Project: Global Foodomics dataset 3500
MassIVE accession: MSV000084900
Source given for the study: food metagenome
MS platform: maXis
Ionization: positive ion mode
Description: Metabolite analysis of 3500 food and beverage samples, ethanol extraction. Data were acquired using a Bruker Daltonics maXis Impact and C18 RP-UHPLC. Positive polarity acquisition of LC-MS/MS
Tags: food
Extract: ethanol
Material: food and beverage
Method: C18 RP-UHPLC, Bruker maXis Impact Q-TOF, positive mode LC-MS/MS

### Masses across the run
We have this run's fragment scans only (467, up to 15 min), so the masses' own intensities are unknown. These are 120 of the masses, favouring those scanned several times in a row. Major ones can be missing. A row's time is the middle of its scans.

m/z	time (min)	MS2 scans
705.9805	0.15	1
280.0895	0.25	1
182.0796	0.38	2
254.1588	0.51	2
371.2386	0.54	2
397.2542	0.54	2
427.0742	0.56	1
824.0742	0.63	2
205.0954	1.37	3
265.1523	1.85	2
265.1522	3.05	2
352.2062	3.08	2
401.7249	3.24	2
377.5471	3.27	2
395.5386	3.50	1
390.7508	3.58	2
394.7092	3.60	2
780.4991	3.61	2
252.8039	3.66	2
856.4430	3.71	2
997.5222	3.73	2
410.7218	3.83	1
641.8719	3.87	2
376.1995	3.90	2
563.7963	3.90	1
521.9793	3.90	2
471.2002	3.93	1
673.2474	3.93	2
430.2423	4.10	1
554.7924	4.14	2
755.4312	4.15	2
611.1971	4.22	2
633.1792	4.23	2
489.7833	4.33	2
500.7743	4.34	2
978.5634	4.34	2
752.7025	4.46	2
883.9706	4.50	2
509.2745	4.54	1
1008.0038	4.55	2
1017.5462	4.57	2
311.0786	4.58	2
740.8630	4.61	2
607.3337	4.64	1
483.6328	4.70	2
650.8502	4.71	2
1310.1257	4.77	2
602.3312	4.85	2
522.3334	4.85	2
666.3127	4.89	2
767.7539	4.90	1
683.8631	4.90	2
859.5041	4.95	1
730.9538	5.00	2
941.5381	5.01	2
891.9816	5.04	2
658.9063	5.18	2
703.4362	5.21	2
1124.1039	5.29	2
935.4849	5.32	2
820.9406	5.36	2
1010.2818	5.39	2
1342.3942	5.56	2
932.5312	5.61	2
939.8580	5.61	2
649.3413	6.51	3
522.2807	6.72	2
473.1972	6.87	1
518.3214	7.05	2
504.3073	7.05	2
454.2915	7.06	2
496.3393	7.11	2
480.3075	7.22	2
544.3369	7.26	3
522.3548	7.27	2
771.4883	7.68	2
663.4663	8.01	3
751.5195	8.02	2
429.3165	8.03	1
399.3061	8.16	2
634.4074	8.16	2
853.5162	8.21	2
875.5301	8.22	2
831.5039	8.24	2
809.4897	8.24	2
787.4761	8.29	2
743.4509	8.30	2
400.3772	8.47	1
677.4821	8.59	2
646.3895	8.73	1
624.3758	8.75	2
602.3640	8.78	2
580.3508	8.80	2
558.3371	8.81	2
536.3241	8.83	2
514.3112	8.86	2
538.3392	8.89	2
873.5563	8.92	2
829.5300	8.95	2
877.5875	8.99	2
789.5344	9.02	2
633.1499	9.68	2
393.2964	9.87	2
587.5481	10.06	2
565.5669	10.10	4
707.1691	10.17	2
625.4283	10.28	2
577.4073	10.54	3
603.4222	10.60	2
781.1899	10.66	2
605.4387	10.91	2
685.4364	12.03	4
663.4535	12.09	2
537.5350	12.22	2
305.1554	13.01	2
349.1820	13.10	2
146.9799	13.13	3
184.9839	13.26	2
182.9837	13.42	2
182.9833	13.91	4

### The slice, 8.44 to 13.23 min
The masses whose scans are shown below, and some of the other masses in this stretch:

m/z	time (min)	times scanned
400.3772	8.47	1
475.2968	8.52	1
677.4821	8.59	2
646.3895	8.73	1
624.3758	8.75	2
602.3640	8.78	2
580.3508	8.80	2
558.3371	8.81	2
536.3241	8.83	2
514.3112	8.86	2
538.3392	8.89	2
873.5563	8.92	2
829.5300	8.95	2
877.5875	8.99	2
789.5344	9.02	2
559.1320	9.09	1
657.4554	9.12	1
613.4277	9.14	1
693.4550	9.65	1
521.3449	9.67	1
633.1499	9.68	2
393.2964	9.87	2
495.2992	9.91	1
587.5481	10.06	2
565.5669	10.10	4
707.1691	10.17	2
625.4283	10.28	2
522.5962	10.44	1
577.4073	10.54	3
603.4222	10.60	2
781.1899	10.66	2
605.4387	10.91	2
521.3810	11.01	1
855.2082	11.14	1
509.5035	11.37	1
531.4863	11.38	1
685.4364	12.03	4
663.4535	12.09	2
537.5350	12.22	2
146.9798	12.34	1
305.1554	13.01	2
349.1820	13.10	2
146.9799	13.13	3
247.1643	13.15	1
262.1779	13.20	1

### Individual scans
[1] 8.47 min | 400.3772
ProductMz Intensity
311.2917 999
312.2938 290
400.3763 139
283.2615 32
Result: Tentative composition C24H50NO3+.
Peaks: 311.2917: C20H39O2+ loss of C4H11NO; 400.3763: C24H50NO3+ (precursor)
Candidates for C24H50NO3 [M]+, with the chance of each: 2-hydroxyethyl-dimethyl-(2-octadecanoyloxyethyl)azanium, CCCCCCCCCCCCCCCCCC(=O)OCC[N+](C)(C)CCO (45%); not listed (55%)

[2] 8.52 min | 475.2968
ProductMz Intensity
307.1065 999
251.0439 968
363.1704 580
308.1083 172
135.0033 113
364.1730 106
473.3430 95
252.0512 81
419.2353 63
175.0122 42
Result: C28H44O4P+; most likely C28H43O4P as [M+H]+. No structure assigned. Likely class: Organic phosphoric acids and derivatives.
Peaks: 251.0439: C12H12O4P+; 307.1065: C16H20O4P+; 363.1704: C20H28O4P+; 419.2353: C24H36O4P+ loss of C4H8

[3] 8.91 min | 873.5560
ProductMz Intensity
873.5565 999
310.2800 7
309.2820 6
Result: Tentative composition C46H83NO12P+. What was isolated is the M+1 isotope of that ion.

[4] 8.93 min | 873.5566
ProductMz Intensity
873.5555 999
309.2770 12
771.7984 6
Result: Tentative composition C46H83NO12P+. What was isolated is the M+1 isotope of that ion.

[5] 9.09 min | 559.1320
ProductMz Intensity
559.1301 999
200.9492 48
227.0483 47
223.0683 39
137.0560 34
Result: Likely siloxane background ion. This scan alone may not settle the call.

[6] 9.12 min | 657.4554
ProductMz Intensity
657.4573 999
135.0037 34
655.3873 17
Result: C34H66NaO10+; most likely C34H66O10 as [M+Na]+. No structure assigned. This ion alone may not settle the call.

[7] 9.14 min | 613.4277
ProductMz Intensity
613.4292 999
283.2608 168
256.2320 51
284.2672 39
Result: C32H62NaO9+; most likely C32H62O9 as [M+Na]+. No structure assigned. This ion alone may not settle the call.
Peaks: 283.2608: C18H35O2+; 613.4292: C32H62NaO9+ (precursor)

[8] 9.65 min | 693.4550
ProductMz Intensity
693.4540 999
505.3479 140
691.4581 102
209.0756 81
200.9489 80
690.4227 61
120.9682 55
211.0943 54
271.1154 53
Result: Tentative composition C37H66NaO10+.
Peaks: 209.0756: C9H14NaO4+; 693.4540: C37H66NaO10+ (precursor)

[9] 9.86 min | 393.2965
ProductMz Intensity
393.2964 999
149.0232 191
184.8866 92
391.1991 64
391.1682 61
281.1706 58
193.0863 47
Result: The ion is C22H42NaO4+. This scan alone may not settle the call.

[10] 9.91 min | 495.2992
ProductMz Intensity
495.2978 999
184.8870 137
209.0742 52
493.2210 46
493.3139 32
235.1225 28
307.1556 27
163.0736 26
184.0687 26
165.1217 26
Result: The ion is C29H45NaO3P+. This ion alone may not settle the call.

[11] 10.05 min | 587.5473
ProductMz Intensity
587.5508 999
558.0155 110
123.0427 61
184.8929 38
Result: The ion is C36H72N2NaO2+. This ion alone may not settle the call.

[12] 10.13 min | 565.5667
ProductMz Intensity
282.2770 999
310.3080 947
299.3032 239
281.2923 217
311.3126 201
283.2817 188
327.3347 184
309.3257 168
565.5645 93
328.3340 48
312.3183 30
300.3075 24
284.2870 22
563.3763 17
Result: Tentatively N-[2-(hexadecanoylamino)ethyl]octadecanamide, CCCCCCCCCCCCCCCCCC(=O)NCCNC(=O)CCCCCCCCCCCCCCC or a related isomer (C36H72N2O2, [M+H]+).
Peaks: 281.2923: C18H37N2+; 282.2770: C18H36NO+; 299.3032: C18H39N2O+; 309.3257: C20H41N2+; 310.3080: C20H40NO+; 327.3347: C20H43N2O+; 565.5645: C36H73N2O2+ (precursor)
Candidates for C36H72N2O2 [M+H]+, with the chance of each: N-[2-(hexadecanoylamino)ethyl]octadecanamide, CCCCCCCCCCCCCCCCCC(=O)NCCNC(=O)CCCCCCCCCCCCCCC (43%); not listed (57%)

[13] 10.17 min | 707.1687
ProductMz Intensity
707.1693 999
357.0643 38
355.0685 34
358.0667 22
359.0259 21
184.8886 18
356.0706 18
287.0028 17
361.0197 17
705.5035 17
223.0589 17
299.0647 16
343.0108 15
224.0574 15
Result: Likely siloxane background ion. This scan alone may not settle the call.

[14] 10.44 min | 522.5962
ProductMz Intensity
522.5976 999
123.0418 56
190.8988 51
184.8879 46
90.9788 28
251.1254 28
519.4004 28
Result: Tentative composition C36H76N+.

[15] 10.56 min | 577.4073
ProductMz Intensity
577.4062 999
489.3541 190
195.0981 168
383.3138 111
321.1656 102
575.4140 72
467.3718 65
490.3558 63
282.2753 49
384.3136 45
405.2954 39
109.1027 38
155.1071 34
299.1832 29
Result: Tentative composition C32H58NaO7+.
Peaks: 109.1027: C8H13+; 155.1071: C9H15O2+; 195.0981: C9H16NaO3+; 321.1656: C16H26NaO5+; 577.4062: C32H58NaO7+ (precursor)

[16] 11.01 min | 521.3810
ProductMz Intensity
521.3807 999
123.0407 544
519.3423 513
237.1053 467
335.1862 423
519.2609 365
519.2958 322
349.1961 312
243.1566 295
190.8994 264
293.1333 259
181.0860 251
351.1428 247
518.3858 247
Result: C29H54NaO6+; most likely C29H54O6 as [M+Na]+. No structure assigned. Likely class: Glycerolipids. This scan alone may not settle the call.
Peaks: 123.0407: C5H8NaO2+; 181.0860: C10H13O3+; 293.1333: C14H22NaO5+; 335.1862: C17H28NaO5+; 349.1961: C18H30NaO5+; 521.3807: C29H54NaO6+ (precursor)

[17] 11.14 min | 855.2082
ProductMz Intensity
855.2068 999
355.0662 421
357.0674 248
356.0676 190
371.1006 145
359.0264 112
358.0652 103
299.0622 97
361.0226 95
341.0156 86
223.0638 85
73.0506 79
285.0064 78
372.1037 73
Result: Likely siloxane background ion. This scan alone may not settle the call.

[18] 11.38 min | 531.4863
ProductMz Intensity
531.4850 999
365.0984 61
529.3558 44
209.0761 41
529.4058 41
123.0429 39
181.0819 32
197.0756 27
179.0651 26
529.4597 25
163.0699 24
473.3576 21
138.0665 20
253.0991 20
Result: The ion is C32H64N2NaO2+. This ion alone may not settle the call.

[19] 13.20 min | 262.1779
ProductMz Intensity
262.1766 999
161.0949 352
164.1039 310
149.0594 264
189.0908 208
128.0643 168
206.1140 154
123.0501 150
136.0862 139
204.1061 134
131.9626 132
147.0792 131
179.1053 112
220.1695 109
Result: The ion is C16H24NO2+. This scan alone may not settle the call.
Peaks: 147.0792: C10H11O+; 149.0594: C9H9O2+; 161.0949: C11H13O+; 179.1053: C11H15O2+ loss of C5H9N; 189.0908: C12H13O2+ loss of C4H11N; 220.1695: C14H22NO+ loss of C2H2O; 262.1766: C16H24NO2+ (precursor)

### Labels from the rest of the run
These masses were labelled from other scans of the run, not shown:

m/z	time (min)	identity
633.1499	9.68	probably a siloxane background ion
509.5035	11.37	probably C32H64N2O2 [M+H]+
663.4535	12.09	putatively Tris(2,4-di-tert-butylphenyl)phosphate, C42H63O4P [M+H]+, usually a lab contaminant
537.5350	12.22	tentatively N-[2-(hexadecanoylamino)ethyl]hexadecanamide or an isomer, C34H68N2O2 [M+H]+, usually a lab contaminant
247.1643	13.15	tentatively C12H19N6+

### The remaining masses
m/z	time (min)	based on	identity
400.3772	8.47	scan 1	tentatively C24H50NO3+
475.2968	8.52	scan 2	probably C28H43O4P [M+H]+
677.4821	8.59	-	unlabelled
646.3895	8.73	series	likely a PEG-type polymer or detergent, in a series 44.026 Da apart in neutral mass
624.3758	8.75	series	likely a PEG-type polymer or detergent, in a series 44.026 Da apart in neutral mass
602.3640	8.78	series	likely a PEG-type polymer or detergent, in a series 44.026 Da apart in neutral mass
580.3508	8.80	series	likely a PEG-type polymer or detergent, in a series 44.026 Da apart in neutral mass
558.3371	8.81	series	likely a PEG-type polymer or detergent, in a series 44.026 Da apart in neutral mass
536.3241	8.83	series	likely a PEG-type polymer or detergent, in a series 44.026 Da apart in neutral mass
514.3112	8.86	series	likely a PEG-type polymer or detergent, in a series 44.026 Da apart in neutral mass
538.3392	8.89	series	likely a PEG-type polymer or detergent, in a series 44.026 Da apart in neutral mass
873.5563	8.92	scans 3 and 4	perhaps an isotope peak of C46H83NO12P+, in a PEG-type series, so probably a contaminant
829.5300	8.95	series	likely a PEG-type polymer or detergent, in a series 44.026 Da apart in neutral mass
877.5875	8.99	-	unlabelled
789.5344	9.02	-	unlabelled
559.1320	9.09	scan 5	probably a siloxane background ion
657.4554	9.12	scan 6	probably C34H66O10 [M+Na]+
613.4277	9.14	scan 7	probably C32H62O9 [M+Na]+
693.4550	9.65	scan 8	tentatively C37H66NaO10+
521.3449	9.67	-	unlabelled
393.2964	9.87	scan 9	probably C22H42NaO4+
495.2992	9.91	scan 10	probably C29H45NaO3P+
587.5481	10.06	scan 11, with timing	probably [M+Na]+ of the molecule that gives 565.5669 (tentatively N-[2-(hexadecanoylamino)ethyl]octadecanamide or an isomer), usually a lab contaminant
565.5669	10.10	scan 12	tentatively N-[2-(hexadecanoylamino)ethyl]octadecanamide or an isomer, C36H72N2O2 [M+H]+, usually a lab contaminant
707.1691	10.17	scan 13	probably a siloxane background ion
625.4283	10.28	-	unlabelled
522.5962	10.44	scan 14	tentatively C36H76N+
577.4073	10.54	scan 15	tentatively C32H58NaO7+
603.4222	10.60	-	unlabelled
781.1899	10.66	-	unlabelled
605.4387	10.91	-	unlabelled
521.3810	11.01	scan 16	probably C29H54O6 [M+Na]+
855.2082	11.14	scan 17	probably a siloxane background ion
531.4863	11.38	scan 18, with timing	probably [M+Na]+ of the molecule that gives 509.5035 (C32H64N2O2)
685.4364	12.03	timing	probably [M+Na]+ of the molecule that gives 663.4535 (putatively Tris(2,4-di-tert-butylphenyl)phosphate), usually a lab contaminant
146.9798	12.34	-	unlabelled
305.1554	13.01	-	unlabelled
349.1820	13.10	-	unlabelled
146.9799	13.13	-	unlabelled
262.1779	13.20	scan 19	probably C16H24NO2+

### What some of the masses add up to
- At 10.10 min, 2 masses probably come from one molecule, tentatively N-[2-(hexadecanoylamino)ethyl]octadecanamide or an isomer (C36H72N2O2), usually a lab contaminant: 565.5669 [M+H]+ and 587.5481 [M+Na]+.
- At 11.37 min, 2 masses probably come from one molecule, C32H64N2O2: 509.5035 [M+H]+ and 531.4863 [M+Na]+.
- At 12.09 min, 2 masses probably come from one molecule, putatively Tris(2,4-di-tert-butylphenyl)phosphate (C42H63O4P), usually a lab contaminant: 663.4535 [M+H]+ and 685.4364 [M+Na]+.